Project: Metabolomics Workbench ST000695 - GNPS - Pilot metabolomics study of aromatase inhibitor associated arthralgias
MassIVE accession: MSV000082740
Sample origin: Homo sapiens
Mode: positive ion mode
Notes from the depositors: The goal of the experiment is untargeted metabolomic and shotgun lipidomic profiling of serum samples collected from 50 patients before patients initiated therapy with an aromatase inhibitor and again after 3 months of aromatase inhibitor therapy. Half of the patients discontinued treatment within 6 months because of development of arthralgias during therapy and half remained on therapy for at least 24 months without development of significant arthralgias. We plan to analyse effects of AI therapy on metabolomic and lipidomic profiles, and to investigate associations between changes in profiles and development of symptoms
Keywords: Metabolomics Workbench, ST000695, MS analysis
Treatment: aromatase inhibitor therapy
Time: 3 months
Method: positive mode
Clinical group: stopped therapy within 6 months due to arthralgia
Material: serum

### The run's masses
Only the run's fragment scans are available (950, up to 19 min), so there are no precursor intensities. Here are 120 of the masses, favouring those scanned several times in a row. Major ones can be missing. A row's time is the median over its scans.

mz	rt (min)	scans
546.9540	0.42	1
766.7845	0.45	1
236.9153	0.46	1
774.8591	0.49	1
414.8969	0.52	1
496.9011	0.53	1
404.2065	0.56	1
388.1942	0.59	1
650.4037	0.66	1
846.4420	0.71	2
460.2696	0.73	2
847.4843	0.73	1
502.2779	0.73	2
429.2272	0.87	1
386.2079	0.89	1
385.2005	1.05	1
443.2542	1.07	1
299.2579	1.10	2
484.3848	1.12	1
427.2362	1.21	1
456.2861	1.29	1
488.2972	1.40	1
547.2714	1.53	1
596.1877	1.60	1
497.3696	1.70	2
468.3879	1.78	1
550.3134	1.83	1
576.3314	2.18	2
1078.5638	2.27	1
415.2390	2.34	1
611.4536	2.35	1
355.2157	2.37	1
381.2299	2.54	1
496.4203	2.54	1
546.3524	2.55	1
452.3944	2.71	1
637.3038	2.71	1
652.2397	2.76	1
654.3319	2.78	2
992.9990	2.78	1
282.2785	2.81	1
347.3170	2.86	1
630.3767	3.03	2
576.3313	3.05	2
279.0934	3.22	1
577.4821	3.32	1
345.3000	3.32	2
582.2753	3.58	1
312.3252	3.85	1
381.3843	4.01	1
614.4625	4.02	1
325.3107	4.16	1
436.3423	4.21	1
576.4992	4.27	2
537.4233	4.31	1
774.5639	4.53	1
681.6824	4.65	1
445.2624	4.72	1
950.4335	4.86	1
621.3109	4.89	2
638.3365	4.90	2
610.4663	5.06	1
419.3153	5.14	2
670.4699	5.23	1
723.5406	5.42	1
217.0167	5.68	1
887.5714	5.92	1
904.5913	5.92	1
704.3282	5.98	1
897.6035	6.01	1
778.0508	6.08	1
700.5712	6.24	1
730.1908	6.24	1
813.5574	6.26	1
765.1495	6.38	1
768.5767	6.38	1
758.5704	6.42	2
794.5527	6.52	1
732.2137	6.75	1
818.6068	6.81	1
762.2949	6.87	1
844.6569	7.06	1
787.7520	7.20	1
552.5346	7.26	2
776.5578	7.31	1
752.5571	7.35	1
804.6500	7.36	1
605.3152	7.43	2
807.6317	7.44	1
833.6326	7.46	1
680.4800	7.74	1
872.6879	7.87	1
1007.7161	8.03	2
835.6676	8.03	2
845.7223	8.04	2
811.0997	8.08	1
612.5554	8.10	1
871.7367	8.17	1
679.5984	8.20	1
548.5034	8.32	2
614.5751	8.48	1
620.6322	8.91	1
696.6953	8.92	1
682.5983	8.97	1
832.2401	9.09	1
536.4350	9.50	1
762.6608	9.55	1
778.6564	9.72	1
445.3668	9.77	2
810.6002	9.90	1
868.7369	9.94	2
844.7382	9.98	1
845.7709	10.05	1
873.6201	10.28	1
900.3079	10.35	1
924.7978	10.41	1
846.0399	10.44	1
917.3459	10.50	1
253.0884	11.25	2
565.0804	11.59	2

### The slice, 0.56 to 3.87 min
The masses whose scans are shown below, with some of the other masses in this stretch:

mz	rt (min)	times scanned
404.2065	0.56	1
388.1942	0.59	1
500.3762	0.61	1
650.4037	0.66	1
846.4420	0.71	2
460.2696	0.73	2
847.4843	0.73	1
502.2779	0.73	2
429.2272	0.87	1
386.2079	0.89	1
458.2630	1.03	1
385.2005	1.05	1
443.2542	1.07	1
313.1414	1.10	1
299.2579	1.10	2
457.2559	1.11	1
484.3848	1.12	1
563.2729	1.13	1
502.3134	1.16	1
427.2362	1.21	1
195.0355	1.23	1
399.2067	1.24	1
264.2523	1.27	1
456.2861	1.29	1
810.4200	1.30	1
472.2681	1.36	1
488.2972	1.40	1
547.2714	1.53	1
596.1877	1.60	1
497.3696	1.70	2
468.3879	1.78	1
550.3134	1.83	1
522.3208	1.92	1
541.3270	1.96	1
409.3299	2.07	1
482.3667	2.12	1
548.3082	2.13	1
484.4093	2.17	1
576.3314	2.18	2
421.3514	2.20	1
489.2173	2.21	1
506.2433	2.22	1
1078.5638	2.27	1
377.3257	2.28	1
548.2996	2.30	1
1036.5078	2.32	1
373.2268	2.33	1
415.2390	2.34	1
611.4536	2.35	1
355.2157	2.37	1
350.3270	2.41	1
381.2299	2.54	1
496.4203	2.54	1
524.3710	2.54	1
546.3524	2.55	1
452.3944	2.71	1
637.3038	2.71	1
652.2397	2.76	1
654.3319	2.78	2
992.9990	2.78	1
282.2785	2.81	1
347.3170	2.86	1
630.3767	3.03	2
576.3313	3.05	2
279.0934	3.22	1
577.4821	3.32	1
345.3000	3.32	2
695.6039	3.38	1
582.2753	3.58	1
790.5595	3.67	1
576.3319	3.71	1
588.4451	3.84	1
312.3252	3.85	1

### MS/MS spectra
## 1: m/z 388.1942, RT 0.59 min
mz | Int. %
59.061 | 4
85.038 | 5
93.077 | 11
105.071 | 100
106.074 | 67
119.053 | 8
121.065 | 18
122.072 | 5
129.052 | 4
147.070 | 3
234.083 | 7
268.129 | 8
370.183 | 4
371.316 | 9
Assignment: Fragments with one fitting formula: 105.071 C8H9+, 85.038 C3H5N2O+. No formula scored well. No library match.

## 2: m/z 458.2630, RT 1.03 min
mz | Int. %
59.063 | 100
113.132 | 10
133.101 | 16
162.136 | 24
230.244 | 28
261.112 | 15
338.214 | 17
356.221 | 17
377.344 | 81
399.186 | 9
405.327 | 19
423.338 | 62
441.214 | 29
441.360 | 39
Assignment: Fragments with one fitting formula: 133.101 C10H13+, 113.132 C8H17+. No formula scored well. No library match.

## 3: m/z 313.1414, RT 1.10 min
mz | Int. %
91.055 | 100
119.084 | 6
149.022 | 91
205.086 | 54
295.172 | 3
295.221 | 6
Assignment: Tentatively Benzyl butyl phthalate, CCCCOC(=O)c1ccccc1C(=O)OCc1ccccc1 or a related isomer (C19H20O4, [M+H]+). Class: Benzene and substituted derivatives.
Peak assignments: 91.055 = C7H7+; 149.022 = C8H5O3+ (loss of C11H16O); 205.086 = C12H13O3+ (loss of C7H8O)

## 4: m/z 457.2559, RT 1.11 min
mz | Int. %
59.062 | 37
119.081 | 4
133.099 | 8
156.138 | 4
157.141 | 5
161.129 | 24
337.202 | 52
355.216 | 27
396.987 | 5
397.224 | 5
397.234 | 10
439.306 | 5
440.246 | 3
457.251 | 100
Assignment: Losses from the precursor: C2H4O2 to 397.234. Fragments with one fitting formula: 119.081 C4H11N2O2+. No formula scored well. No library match.

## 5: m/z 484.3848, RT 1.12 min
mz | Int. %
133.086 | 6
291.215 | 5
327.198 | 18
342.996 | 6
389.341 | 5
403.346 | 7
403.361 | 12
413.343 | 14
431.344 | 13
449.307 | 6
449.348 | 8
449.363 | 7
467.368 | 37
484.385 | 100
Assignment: Losses from the precursor: H2O + NH3 to 449.348. No formula scored well. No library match.

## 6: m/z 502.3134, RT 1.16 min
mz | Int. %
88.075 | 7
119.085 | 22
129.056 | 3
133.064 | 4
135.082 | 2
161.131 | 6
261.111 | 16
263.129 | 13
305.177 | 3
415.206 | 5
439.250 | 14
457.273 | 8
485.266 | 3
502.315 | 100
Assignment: Fragments with one fitting formula: 119.085 C9H11+, 88.075 C4H10NO+. No formula scored well. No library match.

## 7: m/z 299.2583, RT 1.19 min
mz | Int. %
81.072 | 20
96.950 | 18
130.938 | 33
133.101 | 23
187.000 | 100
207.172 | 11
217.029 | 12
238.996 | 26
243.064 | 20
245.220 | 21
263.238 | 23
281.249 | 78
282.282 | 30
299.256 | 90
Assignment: Ion formula probably C18H35O3+.

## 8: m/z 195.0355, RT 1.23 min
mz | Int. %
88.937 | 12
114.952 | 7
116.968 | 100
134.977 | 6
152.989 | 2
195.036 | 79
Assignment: Likely inorganic or metal-containing ion.

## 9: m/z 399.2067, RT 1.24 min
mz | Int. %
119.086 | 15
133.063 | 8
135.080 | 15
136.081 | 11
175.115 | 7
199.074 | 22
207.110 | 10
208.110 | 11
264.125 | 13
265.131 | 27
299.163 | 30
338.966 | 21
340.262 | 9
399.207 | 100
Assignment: Fragments with one fitting formula: 119.086 C9H11+. No formula scored well. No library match.

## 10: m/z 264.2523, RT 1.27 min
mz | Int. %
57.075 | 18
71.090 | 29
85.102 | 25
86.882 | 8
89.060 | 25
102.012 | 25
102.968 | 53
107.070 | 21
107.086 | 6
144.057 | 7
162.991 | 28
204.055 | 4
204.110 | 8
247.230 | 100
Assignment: Fragments with one fitting formula: 107.070 C4H11O3+. No formula scored well. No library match.

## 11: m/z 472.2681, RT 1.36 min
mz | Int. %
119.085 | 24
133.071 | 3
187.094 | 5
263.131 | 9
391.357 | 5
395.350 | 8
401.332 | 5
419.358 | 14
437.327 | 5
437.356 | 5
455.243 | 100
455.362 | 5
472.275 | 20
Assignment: Losses from the precursor: NH3 to 455.243. Fragments with one fitting formula: 119.085 C9H11+. No formula scored well. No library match.

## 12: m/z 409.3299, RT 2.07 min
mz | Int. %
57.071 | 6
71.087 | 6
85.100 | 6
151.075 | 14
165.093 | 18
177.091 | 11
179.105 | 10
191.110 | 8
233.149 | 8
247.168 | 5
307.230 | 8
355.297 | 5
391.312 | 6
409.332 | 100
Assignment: Ion formula probably C25H45O4+. A better scan would help confirm this.

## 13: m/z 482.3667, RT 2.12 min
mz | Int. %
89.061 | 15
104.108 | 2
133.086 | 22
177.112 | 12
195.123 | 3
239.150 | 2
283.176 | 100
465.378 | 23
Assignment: Ion formula probably C24H52NO8+. The call may need more than this one scan.
Possible structures for C24H48O8 [M+NH4]+ (probability): 3,6,9,12,15,18-Hexaoxatriacontanoic acid, CCCCCCCCCCCCOCCOCCOCCOCCOCCOCC(=O)O (10%); CCCCCCCCCCCCOC(=O)COCCOCCOCCOCCOCCO (in silico) (5%); not listed (85%)
Peak assignments: 89.061 = C4H9O2+; 133.086 = C6H13O3+; 177.112 = C8H17O4+; 283.176 = C12H27O7+ (loss of C12H25NO)

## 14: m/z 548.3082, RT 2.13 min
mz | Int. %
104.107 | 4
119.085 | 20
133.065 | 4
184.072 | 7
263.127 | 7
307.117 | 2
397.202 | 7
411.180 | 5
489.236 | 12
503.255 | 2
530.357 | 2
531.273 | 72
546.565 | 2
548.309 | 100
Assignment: Losses from the precursor: C3H9N to 489.236. Fragments with one fitting formula: 119.085 C9H11+, 104.107 C5H14NO+. No formula scored well. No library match.

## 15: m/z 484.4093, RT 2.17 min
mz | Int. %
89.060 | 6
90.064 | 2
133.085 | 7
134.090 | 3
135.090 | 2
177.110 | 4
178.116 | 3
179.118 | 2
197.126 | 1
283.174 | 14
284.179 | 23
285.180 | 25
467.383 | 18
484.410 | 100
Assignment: Losses from the precursor: NH3 to 467.383. Fragments with one fitting formula: 89.060 C4H9O2+. No formula scored well. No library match.

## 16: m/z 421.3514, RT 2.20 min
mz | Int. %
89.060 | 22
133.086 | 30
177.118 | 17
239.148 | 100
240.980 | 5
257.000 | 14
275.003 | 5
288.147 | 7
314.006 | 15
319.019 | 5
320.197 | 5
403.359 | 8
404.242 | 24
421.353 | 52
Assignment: Likely formula C23H48O6 ([M+H]+, ion C23H49O6+).
Possible structures for C23H48O6 [M+H]+ (probability): 2-[2-[2-[2-(2-tridecoxyethoxy)ethoxy]ethoxy]ethoxy]ethanol, CCCCCCCCCCCCCOCCOCCOCCOCCOCCO (13%); CCCCCCCCCC(CCC)OCCOCCOCCOCCOCCO (6%); CCC(CCCCCCOCCOCCOCCOCCOCCO)CC(C)C (4%); not listed (77%)
Peak assignments: 239.148 = C10H23O6+ (loss of C13H26); 421.353 = precursor

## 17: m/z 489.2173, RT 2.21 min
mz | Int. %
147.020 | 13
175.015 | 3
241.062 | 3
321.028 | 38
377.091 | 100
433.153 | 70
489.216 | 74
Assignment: Ion formula probably C23H39O7P2+. This ion alone may not settle the call.
Peak assignments: 147.020 = C5H8O3P+; 321.028 = C11H15O7P2+ (loss of C12H24); 377.091 = C15H23O7P2+ (loss of C8H16); 433.153 = C19H31O7P2+ (loss of C4H8); 489.216 = precursor

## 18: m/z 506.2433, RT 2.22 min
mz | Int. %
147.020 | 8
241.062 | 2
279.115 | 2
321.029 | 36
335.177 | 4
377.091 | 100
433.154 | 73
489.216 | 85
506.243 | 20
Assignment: Likely formula C23H38O7P2 ([M+NH4]+, ion C23H42NO7P2+).
Possible structures for C23H38O7P2 [M+NH4]+ (probability): CC(C)(C)c1cc(C(C)(C)C)c(OP2OCC3(CO2)COP(=O)(O)OC3)c(C(C)(C)C)c1 (in silico) (18%); not listed (82%)
Peak assignments: 147.020 = C5H8O3P+; 321.029 = C11H15O7P2+ (loss of C12H27N); 335.177 = C19H28O3P+; 377.091 = C15H23O7P2+ (loss of C8H19N); 433.154 = C19H31O7P2+ (loss of C4H11N); 489.216 = C23H39O7P2+ (loss of NH3); 506.243 = precursor

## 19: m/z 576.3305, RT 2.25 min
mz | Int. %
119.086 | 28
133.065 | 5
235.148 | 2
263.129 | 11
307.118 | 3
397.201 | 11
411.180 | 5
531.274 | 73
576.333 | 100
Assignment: Losses from the precursor: C2H7N to 531.274. Fragments with one fitting formula: 119.086 C9H11+. Ranked ion formulas (unconfirmed): C35H46NO6+, score 0.22. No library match.

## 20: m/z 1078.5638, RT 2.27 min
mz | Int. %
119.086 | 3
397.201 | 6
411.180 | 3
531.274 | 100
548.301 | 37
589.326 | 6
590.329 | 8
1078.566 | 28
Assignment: Ion formula probably C66H80NO12+. This ion alone may not settle the call. Some main peaks are unassigned, so the spectrum may be mixed.

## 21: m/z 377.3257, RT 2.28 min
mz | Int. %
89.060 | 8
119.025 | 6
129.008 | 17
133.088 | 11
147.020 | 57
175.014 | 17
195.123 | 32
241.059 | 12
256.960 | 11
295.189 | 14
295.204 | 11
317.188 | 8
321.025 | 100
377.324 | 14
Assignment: Ion formula probably C21H45O5+.

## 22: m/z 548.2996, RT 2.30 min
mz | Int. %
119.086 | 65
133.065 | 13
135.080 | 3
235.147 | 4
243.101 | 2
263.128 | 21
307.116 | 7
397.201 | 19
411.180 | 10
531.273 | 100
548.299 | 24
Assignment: Likely formula C33H38O6 ([M+NH4]+, ion C33H42NO6+).
Peak assignments: 119.086 = C9H11+; 133.065 = C9H9O+; 235.147 = C18H19+; 263.128 = C15H19O4+; 307.116 = C16H19O6+; 397.201 = C24H29O5+ (loss of C9H13NO); 411.180 = C24H27O6+ (loss of C9H15N); 531.273 = C33H39O6+ (loss of NH3); 548.299 = precursor

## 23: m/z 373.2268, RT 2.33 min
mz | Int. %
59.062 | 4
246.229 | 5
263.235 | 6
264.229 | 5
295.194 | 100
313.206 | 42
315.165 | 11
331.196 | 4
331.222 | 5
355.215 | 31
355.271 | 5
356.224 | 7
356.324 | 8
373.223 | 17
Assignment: Losses from the precursor: H2O to 355.215, C2H4O2 to 313.206. Ranked ion formulas (unconfirmed): C17H33N4O3S+, score 0.10. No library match.

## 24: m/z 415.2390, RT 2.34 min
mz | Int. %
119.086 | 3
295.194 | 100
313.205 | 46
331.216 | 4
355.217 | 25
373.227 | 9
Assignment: Losses from the precursor: C2H4O2 to 355.217. Ranked ion formulas (unconfirmed): C27H31N2O2+, score 0.16. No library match.

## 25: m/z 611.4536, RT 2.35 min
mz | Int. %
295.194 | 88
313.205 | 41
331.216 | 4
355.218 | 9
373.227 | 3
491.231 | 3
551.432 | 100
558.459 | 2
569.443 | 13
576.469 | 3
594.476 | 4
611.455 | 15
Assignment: Losses from the precursor: C2H2O to 569.443, C2H4O2 to 551.432. No formula scored well. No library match.

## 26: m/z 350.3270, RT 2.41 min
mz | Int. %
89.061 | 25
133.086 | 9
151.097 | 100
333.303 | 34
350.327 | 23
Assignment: Tentatively 2-[2-(2-tridecoxyethoxy)ethoxy]ethanol, CCCCCCCCCCCCCOCCOCCOCCO or a related isomer (C19H40O4, [M+NH4]+). Class: Organooxygen compounds.
Peak assignments: 151.097 = C6H15O4+ (loss of C13H29N); 350.327 = precursor

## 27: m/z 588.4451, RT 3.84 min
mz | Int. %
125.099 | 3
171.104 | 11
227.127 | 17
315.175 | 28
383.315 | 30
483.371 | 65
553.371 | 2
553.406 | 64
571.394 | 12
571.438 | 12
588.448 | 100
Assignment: Ion formula probably C32H62NO8+. The call may need more than this one scan.
Peak assignments: 171.104 = C12H13N+•; 227.127 = C12H19O4+; 383.315 = C23H43O4+; 553.406 = C32H57O7+ (loss of H2O + NH3); 588.448 = precursor

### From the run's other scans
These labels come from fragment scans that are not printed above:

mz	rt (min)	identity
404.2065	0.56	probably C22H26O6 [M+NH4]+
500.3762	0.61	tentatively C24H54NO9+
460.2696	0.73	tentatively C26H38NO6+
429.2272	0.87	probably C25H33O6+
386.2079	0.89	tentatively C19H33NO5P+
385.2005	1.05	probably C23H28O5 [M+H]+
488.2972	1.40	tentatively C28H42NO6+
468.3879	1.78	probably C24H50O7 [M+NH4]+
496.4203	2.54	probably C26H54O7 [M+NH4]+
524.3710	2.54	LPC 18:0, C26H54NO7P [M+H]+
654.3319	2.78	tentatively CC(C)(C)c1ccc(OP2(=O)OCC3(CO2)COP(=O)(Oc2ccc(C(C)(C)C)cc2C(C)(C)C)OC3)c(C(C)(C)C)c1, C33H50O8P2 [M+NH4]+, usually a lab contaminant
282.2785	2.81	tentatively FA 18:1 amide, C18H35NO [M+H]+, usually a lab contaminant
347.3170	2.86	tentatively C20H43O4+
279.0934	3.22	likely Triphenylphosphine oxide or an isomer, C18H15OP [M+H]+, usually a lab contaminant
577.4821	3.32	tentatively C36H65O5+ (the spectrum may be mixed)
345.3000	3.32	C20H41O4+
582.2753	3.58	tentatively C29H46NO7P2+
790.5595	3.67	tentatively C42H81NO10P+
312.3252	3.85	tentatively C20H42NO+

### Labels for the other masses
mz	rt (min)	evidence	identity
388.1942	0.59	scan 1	unlabelled
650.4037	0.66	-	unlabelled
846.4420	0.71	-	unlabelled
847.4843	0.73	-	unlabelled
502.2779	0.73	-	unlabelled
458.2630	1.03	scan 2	unlabelled
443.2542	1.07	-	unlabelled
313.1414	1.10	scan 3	tentatively Benzyl butyl phthalate or an isomer, C19H20O4 [M+H]+, usually a lab contaminant
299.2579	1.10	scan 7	tentatively C18H35O3+
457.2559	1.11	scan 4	unlabelled
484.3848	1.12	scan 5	unlabelled
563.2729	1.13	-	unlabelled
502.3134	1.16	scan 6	unlabelled
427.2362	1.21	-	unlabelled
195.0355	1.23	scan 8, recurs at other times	probably an inorganic or metal-containing ion (perhaps background, or a peak's tail)
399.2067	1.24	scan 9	unlabelled
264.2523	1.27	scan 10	unlabelled
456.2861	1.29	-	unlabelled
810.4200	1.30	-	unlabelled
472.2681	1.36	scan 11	unlabelled
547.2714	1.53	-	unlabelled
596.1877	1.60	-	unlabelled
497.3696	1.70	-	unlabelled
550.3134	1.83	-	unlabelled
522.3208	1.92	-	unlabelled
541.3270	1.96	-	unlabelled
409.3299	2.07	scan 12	tentatively C25H45O4+
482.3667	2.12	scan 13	tentatively C24H52NO8+
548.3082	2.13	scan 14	unlabelled
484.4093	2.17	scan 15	unlabelled
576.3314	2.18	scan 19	unlabelled
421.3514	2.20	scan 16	probably C23H48O6 [M+H]+
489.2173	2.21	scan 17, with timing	probably [M+H]+ of the molecule that gives 506.2433 (C23H38O7P2)
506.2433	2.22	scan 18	probably C23H38O7P2 [M+NH4]+
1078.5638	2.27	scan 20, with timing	probably [2M+NH4]+ of the molecule that gives 548.2996 (C33H38O6)
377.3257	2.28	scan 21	tentatively C21H45O5+
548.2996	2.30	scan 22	probably C33H38O6 [M+NH4]+
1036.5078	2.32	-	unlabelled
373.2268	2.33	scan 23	unlabelled
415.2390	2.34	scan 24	unlabelled
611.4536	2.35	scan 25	unlabelled
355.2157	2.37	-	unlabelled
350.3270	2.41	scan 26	tentatively 2-[2-(2-tridecoxyethoxy)ethoxy]ethanol or an isomer, C19H40O4 [M+NH4]+, usually a lab contaminant
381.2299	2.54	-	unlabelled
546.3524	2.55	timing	probably [M+Na]+ of the molecule that gives 524.3710 (LPC 18:0)
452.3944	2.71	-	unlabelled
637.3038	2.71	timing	probably [M+H]+ of the molecule that gives 654.3319 (C33H50O8P2), usually a lab contaminant
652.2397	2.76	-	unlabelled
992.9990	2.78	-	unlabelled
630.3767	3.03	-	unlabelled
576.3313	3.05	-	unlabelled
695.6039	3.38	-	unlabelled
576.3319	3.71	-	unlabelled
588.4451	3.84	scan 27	tentatively C32H62NO8+

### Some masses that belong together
- At 2.22 min, 2 masses probably come from one molecule, C23H38O7P2: 506.2433 [M+NH4]+ and 489.2173 [M+H]+.
- At 2.30 min, 2 masses probably come from one molecule, C33H38O6: 548.2996 [M+NH4]+ and 1078.5638 [2M+NH4]+.
- At 2.54 min, 2 masses probably come from one molecule, LPC 18:0 (C26H54NO7P): 524.3710 [M+H]+ and 546.3524 [M+Na]+.
- At 2.78 min, 2 masses probably come from one molecule, tentatively CC(C)(C)c1ccc(OP2(=O)OCC3(CO2)COP(=O)(Oc2ccc(C(C)(C)C)cc2C(C)(C)C)OC3)c(C(C)(C)C)c1 (C33H50O8P2), usually a lab contaminant: 654.3319 [M+NH4]+ and 637.3038 [M+H]+.